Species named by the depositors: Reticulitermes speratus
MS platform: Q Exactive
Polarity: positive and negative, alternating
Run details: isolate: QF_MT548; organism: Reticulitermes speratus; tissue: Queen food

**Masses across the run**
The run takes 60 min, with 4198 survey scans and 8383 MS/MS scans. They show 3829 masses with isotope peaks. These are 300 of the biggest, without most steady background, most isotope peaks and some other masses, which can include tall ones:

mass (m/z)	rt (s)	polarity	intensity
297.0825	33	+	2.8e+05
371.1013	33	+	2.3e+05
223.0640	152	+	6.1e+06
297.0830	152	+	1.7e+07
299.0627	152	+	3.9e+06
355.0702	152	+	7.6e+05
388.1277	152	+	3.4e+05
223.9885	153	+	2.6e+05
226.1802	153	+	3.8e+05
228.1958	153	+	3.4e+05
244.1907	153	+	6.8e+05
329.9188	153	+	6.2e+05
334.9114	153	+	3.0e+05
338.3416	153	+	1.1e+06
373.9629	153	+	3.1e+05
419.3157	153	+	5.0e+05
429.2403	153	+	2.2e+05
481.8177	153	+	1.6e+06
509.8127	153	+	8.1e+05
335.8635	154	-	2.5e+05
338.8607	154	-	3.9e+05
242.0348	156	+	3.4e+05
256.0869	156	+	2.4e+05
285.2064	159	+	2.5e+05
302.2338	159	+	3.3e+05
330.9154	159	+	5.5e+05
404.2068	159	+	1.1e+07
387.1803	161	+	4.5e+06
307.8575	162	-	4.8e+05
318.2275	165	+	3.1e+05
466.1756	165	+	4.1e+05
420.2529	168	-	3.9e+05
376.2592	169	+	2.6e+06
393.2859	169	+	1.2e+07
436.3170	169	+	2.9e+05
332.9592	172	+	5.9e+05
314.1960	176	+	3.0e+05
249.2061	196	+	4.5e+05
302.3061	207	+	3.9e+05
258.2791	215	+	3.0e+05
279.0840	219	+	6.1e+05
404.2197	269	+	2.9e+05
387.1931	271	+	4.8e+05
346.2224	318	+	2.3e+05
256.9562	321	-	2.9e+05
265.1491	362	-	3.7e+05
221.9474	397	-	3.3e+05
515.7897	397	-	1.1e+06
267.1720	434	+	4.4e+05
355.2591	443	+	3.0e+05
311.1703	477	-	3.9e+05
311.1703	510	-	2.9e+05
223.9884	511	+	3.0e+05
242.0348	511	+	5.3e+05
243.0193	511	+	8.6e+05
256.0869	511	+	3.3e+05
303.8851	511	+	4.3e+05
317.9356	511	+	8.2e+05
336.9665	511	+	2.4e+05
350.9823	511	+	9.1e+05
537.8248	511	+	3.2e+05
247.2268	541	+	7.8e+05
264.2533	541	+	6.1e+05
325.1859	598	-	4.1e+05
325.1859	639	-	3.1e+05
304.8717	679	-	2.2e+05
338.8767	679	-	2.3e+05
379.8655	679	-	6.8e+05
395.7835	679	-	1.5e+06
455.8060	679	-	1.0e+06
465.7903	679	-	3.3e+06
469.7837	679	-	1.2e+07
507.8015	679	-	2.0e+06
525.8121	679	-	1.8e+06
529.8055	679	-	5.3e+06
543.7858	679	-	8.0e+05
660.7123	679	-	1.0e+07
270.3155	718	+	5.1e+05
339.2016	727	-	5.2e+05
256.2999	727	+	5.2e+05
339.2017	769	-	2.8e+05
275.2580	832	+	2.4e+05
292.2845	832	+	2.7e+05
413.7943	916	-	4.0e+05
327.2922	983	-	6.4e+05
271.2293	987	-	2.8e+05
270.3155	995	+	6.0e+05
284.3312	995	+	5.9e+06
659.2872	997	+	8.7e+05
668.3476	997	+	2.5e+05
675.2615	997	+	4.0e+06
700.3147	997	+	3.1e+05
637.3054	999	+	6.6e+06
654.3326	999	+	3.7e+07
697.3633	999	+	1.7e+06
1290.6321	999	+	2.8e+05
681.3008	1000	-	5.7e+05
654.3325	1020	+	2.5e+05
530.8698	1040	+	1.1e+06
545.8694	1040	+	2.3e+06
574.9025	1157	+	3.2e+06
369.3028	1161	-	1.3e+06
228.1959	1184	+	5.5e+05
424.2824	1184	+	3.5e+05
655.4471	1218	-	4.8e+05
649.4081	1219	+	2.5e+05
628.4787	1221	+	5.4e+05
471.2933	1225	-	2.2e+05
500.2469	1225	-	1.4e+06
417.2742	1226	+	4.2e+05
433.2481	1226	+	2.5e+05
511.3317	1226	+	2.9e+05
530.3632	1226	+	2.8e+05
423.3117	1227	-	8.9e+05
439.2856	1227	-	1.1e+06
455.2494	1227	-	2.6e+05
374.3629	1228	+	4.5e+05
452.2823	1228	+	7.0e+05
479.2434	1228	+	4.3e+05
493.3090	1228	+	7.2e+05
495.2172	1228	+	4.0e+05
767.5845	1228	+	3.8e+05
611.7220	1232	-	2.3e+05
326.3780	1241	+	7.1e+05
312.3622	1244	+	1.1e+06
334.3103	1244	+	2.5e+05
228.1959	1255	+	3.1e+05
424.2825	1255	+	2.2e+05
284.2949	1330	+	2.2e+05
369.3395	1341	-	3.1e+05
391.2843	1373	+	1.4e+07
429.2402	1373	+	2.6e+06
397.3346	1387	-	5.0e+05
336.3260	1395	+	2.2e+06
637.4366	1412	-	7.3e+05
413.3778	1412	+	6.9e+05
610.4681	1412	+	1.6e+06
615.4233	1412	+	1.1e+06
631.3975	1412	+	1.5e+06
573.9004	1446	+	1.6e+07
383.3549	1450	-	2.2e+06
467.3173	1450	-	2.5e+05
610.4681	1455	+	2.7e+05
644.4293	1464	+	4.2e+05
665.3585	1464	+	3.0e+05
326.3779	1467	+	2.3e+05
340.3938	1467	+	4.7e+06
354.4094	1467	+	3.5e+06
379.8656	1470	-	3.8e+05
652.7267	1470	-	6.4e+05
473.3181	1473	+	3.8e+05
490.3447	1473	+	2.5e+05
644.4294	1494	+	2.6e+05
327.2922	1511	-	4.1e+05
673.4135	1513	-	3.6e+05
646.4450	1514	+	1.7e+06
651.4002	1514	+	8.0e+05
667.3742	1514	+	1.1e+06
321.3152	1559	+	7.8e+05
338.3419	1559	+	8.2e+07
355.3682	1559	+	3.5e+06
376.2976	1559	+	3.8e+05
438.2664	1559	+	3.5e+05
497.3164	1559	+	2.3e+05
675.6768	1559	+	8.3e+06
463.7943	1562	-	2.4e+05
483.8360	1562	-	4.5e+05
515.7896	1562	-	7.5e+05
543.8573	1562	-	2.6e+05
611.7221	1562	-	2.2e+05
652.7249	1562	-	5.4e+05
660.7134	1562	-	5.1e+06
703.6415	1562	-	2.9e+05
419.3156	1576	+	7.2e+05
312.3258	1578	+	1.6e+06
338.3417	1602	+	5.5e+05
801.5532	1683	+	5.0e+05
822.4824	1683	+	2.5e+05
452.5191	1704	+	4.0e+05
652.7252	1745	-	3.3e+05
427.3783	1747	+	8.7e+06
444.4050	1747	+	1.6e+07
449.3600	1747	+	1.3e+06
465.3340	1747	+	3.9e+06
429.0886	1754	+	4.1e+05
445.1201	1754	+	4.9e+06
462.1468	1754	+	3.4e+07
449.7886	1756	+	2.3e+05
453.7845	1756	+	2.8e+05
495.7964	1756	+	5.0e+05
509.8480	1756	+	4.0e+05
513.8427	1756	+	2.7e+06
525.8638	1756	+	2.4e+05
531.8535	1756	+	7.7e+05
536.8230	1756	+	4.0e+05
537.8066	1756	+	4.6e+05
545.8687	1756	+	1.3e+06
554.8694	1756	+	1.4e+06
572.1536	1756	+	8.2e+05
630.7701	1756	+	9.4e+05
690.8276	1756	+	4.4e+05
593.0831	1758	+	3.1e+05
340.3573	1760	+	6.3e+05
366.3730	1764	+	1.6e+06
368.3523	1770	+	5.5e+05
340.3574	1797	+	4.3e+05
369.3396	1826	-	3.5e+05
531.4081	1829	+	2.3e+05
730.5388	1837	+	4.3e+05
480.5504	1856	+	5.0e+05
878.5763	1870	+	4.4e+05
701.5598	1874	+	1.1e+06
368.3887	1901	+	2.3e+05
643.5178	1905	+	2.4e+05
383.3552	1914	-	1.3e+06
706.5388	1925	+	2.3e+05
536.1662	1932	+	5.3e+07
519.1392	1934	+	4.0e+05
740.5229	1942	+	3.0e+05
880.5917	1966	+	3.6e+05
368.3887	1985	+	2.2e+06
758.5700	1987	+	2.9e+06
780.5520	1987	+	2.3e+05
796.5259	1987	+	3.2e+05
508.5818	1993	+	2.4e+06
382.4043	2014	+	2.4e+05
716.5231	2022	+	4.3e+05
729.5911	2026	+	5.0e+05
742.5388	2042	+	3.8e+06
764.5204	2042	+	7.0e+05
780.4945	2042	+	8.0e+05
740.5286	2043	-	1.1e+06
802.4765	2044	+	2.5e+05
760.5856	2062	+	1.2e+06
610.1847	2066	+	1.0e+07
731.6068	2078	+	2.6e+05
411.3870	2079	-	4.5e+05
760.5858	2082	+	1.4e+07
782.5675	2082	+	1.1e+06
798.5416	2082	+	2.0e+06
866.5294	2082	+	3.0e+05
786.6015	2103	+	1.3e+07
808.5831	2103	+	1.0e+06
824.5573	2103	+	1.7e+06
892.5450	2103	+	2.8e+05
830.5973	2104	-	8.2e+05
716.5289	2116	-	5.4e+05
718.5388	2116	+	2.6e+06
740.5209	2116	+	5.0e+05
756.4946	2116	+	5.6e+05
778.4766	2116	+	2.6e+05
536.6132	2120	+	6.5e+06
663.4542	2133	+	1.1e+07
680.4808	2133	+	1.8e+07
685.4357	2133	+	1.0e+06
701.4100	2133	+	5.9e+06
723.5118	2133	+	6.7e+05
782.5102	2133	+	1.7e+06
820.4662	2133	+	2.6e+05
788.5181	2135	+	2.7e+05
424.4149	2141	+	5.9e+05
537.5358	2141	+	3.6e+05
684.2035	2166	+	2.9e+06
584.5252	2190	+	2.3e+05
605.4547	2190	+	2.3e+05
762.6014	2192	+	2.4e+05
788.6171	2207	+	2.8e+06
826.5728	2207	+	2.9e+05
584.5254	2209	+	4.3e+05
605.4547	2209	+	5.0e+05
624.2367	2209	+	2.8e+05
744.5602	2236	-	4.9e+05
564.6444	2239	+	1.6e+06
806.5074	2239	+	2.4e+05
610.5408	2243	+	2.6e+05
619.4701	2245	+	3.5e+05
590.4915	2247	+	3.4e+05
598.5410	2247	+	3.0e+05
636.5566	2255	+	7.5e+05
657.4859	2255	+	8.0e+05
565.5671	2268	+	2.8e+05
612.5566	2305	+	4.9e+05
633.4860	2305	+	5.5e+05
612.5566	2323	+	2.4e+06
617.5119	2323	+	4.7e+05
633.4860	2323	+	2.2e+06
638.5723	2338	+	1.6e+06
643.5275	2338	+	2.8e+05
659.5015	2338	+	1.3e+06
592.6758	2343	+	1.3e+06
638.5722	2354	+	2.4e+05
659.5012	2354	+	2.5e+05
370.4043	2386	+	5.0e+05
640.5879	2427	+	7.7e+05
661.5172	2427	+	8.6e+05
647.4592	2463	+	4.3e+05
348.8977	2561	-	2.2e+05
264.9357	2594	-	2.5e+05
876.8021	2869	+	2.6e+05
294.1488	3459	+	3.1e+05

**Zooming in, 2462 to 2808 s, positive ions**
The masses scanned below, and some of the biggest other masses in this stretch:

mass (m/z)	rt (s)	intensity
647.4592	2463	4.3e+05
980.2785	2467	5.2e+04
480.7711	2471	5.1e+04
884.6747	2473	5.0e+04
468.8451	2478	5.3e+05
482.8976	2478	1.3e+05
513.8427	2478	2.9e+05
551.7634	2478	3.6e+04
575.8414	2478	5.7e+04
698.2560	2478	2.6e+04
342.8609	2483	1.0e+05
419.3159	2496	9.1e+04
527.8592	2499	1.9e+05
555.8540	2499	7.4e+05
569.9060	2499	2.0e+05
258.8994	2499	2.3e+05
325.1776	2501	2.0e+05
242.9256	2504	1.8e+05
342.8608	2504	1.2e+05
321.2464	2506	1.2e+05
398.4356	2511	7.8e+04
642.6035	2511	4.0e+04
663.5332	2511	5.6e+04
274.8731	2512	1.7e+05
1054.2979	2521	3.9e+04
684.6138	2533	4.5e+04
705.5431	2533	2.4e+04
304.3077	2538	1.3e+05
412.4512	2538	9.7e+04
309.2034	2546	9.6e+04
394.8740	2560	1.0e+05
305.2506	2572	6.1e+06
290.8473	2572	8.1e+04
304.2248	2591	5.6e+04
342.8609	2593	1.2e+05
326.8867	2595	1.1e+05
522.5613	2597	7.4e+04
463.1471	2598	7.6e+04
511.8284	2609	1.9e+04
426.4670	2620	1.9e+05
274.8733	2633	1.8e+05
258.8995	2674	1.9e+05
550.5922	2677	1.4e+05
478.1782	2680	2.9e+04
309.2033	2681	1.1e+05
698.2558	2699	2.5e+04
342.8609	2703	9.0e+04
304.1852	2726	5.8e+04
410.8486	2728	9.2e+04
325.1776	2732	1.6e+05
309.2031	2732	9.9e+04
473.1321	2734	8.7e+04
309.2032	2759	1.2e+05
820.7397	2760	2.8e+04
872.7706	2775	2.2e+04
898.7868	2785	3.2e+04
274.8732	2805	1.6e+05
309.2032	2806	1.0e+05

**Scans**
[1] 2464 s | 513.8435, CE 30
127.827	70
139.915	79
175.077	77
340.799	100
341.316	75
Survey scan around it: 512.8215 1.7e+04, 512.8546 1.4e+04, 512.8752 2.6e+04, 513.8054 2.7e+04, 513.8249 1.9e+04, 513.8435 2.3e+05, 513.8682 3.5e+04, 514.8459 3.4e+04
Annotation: Reads as inorganic or metal-containing ion.

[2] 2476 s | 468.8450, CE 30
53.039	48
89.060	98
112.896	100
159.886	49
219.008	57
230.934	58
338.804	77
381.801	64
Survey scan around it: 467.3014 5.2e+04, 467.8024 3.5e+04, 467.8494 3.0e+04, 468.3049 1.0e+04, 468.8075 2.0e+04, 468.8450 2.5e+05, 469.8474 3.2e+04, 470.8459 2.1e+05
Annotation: Reads as inorganic or metal-containing ion.

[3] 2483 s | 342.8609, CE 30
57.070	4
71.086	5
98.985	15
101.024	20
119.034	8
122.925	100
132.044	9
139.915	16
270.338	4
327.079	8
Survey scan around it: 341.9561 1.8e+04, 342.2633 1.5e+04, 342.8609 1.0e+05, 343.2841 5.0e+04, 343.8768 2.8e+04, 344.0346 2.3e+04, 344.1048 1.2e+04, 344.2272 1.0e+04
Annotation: Formula: undetermined. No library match.

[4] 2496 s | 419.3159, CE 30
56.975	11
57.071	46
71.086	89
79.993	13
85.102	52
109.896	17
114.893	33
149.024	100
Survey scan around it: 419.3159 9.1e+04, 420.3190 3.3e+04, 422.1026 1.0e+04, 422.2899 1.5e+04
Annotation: Likely formula C26H42O4 ([M+H]+, ion C26H43O4+). Class: Benzene and substituted derivatives.
Peak assignments:
  57.071 C4H9+
  71.086 C5H11+
  85.102 C6H13+
  149.024 C8H5O3+

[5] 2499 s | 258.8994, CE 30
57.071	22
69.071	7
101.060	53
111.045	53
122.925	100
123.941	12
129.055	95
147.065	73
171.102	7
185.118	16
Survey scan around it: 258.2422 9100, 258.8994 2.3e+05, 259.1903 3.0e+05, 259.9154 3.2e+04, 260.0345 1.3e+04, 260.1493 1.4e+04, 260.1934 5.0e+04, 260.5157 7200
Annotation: Formula: undetermined. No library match. The spectrum may be mixed.

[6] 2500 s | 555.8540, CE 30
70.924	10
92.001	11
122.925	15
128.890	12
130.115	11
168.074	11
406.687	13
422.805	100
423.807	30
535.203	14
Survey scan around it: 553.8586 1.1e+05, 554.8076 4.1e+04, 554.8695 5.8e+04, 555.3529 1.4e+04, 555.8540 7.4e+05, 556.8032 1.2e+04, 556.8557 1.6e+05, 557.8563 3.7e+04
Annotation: Reads as inorganic or metal-containing ion.

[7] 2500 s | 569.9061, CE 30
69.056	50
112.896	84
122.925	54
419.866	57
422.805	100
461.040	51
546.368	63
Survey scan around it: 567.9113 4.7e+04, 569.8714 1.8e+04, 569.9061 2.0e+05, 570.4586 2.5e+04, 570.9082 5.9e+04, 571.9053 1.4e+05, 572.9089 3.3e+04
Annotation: Reads as inorganic or metal-containing ion.

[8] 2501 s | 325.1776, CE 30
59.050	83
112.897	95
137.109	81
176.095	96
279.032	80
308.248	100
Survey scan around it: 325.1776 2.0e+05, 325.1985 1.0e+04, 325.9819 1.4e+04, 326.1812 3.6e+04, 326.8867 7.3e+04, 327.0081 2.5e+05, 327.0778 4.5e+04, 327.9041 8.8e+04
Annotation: The ion is C16H30KO4+. Another ion of the same compound would help confirm this. Some main peaks are unassigned, so the spectrum may be mixed.

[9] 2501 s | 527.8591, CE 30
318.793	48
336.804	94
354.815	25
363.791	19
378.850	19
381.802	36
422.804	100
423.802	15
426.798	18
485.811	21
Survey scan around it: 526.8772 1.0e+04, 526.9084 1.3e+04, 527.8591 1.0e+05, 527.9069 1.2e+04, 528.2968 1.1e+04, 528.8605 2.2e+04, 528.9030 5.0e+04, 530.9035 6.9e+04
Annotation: Reads as inorganic or metal-containing ion.

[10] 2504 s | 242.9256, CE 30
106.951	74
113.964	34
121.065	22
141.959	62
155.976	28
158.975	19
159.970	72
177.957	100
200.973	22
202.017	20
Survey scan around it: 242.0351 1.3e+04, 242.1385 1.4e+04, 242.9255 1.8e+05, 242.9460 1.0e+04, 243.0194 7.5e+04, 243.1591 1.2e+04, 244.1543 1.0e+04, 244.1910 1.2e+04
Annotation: Reads as inorganic or metal-containing ion.

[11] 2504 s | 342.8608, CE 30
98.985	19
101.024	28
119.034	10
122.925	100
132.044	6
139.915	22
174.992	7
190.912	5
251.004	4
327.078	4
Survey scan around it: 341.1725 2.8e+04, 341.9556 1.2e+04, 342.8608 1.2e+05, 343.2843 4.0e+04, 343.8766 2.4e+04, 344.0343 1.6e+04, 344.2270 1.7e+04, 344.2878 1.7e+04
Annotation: Formula: undetermined. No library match.

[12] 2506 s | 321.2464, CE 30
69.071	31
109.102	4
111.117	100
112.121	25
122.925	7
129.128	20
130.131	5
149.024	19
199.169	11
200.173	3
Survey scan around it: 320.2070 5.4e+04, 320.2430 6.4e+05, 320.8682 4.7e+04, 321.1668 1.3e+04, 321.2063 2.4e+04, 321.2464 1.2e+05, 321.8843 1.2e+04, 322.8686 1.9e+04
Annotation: Likely formula C16H30O5 ([M+NH4]+, ion C16H34NO5+). The selected precursor is its M+1 isotope peak.

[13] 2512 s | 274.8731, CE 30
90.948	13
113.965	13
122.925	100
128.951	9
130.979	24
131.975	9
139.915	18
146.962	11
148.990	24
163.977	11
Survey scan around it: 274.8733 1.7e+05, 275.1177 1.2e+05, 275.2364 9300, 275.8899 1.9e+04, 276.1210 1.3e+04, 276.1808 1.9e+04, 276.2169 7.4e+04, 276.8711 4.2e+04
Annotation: Reads as inorganic or metal-containing ion.

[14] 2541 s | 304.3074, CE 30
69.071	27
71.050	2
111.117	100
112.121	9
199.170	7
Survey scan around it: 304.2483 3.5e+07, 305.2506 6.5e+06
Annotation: Formula: undetermined. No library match. The spectrum may be mixed.

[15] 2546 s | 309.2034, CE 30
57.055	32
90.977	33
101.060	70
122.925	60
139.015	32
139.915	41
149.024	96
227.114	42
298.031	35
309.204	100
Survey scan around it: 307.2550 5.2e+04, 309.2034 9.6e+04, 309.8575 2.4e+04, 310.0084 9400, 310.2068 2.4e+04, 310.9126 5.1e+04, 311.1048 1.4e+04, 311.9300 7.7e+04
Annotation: Best ion formula, uncertain: C16H30NaO4+. Another ion of the same compound would help confirm this.

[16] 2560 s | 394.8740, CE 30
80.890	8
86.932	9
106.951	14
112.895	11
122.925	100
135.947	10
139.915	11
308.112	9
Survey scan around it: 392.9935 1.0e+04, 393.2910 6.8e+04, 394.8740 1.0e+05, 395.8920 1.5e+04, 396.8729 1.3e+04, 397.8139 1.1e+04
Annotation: Reads as inorganic or metal-containing ion.

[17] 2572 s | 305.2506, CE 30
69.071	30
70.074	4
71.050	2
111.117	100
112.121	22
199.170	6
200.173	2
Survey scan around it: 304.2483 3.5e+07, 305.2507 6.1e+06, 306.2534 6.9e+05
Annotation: Best ion formula, uncertain: C16H34NO4+. The selected precursor is its M+1 isotope peak.

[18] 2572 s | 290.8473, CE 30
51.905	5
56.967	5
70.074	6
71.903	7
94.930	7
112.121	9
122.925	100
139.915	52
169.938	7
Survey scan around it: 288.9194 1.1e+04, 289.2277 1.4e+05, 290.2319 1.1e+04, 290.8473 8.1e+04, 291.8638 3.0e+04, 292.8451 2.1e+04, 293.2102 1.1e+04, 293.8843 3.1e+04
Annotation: Reads as inorganic or metal-containing ion.

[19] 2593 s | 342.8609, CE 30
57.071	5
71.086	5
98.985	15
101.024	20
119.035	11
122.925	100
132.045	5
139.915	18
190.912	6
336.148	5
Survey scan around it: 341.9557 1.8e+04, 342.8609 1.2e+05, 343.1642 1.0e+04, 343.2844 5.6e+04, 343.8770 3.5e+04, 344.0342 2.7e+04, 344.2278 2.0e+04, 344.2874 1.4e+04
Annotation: Formula: undetermined. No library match.

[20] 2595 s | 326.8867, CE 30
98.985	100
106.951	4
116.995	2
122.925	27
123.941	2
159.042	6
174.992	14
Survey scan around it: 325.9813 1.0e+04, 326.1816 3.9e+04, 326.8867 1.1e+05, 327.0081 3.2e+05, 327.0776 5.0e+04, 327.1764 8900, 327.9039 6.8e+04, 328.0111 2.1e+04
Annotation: Reads as inorganic or metal-containing ion. The spectrum may be mixed.

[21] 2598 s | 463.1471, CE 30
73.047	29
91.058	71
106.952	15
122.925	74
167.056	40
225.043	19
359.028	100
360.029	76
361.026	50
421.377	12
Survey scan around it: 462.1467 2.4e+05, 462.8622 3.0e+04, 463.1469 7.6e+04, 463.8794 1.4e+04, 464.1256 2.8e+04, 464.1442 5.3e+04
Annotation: Reads as siloxane background ion.

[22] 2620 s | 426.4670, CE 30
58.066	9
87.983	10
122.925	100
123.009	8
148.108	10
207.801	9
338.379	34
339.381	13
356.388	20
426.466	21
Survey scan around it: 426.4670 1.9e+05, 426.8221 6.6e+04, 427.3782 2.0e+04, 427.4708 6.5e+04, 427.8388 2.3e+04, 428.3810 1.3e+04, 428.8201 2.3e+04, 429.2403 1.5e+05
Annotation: Best ion formula, uncertain: C28H60NO+. This spectrum alone may not be enough to confirm it. Some main peaks are unassigned, so the spectrum may be mixed.

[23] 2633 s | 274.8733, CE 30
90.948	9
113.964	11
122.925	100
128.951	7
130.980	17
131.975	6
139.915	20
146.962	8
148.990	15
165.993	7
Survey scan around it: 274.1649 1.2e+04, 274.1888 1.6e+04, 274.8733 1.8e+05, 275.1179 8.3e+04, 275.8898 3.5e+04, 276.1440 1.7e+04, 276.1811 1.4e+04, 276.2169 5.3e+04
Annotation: Reads as inorganic or metal-containing ion.

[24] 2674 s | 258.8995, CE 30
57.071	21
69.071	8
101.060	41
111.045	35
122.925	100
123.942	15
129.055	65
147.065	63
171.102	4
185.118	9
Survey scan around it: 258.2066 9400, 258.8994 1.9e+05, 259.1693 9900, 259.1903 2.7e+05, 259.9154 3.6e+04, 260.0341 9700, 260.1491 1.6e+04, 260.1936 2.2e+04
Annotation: Formula: undetermined. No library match. The spectrum may be mixed.

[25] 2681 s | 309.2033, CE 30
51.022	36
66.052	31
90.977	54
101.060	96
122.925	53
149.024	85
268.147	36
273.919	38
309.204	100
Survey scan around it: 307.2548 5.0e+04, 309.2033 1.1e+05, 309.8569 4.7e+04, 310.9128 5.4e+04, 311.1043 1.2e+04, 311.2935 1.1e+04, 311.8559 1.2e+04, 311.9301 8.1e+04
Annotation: Best ion formula, uncertain: C16H30NaO4+. Another ion of the same compound would help confirm this.

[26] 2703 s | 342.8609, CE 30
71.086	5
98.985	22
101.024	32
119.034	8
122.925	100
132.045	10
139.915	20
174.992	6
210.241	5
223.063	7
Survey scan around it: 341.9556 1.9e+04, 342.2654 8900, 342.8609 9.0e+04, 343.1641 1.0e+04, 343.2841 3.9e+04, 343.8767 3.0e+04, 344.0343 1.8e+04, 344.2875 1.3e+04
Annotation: Formula: undetermined. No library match.

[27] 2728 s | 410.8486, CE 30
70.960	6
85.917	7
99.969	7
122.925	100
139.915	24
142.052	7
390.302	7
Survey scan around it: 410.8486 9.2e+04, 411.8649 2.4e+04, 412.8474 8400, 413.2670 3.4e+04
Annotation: Reads as inorganic or metal-containing ion.

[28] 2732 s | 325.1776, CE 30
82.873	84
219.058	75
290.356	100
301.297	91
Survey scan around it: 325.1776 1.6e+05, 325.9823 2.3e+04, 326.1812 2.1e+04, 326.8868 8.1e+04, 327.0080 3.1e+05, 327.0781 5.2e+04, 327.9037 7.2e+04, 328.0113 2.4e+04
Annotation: The ion is C16H30KO4+. Another ion of the same compound would help confirm this. Some main peaks are unassigned, so the spectrum may be mixed.

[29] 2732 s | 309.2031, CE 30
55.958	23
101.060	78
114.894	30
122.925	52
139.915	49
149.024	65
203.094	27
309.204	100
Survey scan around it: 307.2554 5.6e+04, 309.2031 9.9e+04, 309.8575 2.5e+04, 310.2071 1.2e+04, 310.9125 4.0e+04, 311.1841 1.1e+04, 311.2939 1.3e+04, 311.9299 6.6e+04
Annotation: Best ion formula, uncertain: C16H30NaO4+. Another ion of the same compound would help confirm this.

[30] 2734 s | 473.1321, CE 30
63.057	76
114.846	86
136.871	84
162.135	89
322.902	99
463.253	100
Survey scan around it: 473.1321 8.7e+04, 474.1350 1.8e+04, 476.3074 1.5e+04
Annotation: The ion is C21H26KN2O8+. Another ion of the same compound would help confirm this. Some main peaks are unassigned, so the spectrum may be mixed.

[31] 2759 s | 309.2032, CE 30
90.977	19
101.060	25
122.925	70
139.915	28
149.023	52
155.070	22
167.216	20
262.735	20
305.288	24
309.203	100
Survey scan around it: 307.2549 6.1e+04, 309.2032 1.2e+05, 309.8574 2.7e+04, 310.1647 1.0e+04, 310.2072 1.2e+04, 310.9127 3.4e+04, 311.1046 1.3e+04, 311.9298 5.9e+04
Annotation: Best ion formula, uncertain: C16H30NaO4+. Another ion of the same compound would help confirm this.

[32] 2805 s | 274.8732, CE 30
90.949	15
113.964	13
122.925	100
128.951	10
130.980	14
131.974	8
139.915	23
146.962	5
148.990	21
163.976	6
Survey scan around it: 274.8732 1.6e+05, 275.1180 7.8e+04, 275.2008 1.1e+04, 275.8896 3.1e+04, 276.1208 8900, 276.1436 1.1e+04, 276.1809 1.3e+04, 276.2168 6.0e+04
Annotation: Reads as inorganic or metal-containing ion.

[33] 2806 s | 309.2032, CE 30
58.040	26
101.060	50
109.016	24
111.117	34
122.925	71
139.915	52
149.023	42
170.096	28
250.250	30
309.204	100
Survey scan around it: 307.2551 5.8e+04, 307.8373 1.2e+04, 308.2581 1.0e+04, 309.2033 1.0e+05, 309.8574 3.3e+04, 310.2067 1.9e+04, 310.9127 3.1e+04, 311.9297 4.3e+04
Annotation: The ion is C16H30NaO4+. Another ion of the same compound would help confirm this.

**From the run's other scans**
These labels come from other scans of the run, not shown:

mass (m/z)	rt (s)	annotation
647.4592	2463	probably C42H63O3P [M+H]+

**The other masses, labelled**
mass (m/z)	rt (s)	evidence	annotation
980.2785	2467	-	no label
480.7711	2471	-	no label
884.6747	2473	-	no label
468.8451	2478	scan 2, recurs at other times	probably an inorganic or metal-containing ion (perhaps background, or a peak's tail)
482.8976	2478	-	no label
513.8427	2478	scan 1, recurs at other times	probably an inorganic or metal-containing ion (perhaps background, or a peak's tail)
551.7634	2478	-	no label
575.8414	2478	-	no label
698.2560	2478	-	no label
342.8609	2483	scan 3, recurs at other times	no label (perhaps background, or a peak's tail)
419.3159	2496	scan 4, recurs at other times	probably C26H42O4 [M+H]+ (perhaps background, or a peak's tail)
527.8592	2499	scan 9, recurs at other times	probably an inorganic or metal-containing ion (perhaps background, or a peak's tail)
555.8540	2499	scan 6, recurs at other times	probably an inorganic or metal-containing ion (perhaps background, or a peak's tail)
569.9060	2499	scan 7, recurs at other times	probably an inorganic or metal-containing ion (perhaps background, or a peak's tail)
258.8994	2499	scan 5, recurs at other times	no label (perhaps background, or a peak's tail)
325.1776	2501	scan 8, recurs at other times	probably C16H30KO4+ (the spectrum may be mixed) (perhaps background, or a peak's tail)
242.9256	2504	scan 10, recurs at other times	probably an inorganic or metal-containing ion (perhaps background, or a peak's tail)
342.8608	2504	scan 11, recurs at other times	no label (perhaps background, or a peak's tail)
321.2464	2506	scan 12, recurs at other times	perhaps an isotope peak of C16H34NO5+ (perhaps background, or a peak's tail)
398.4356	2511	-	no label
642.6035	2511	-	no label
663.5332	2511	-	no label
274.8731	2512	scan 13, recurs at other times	probably an inorganic or metal-containing ion (perhaps background, or a peak's tail)
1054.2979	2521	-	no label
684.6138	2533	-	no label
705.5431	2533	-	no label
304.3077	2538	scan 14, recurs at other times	no label (perhaps background, or a peak's tail)
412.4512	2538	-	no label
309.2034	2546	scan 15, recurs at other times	tentatively C16H30NaO4+ (perhaps background, or a peak's tail)
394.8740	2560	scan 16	probably an inorganic or metal-containing ion
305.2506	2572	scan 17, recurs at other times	perhaps an isotope peak of C16H34NO4+ (perhaps background, or a peak's tail)
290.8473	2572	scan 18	probably an inorganic or metal-containing ion
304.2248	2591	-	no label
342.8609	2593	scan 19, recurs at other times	no label (perhaps background, or a peak's tail)
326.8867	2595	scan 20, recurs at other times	probably an inorganic or metal-containing ion (perhaps background, or a peak's tail)
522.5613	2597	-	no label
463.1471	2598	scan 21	probably a siloxane background ion
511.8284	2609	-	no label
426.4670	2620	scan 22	tentatively C28H60NO+ (the spectrum may be mixed)
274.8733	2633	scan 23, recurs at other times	probably an inorganic or metal-containing ion (perhaps background, or a peak's tail)
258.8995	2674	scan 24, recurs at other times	no label (perhaps background, or a peak's tail)
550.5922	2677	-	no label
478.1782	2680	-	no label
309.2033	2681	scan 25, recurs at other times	tentatively C16H30NaO4+ (perhaps background, or a peak's tail)
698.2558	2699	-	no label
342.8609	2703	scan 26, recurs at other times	no label (perhaps background, or a peak's tail)
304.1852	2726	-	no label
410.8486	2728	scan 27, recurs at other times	probably an inorganic or metal-containing ion (perhaps background, or a peak's tail)
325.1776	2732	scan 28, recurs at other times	probably C16H30KO4+ (the spectrum may be mixed) (perhaps background, or a peak's tail)
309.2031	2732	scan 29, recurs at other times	tentatively C16H30NaO4+ (perhaps background, or a peak's tail)
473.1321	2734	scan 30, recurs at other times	probably C21H26KN2O8+ (the spectrum may be mixed) (perhaps background, or a peak's tail)
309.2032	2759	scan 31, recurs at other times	tentatively C16H30NaO4+ (perhaps background, or a peak's tail)
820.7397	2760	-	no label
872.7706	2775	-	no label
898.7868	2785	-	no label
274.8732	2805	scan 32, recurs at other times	probably an inorganic or metal-containing ion (perhaps background, or a peak's tail)
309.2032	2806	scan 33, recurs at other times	probably C16H30NaO4+ (perhaps background, or a peak's tail)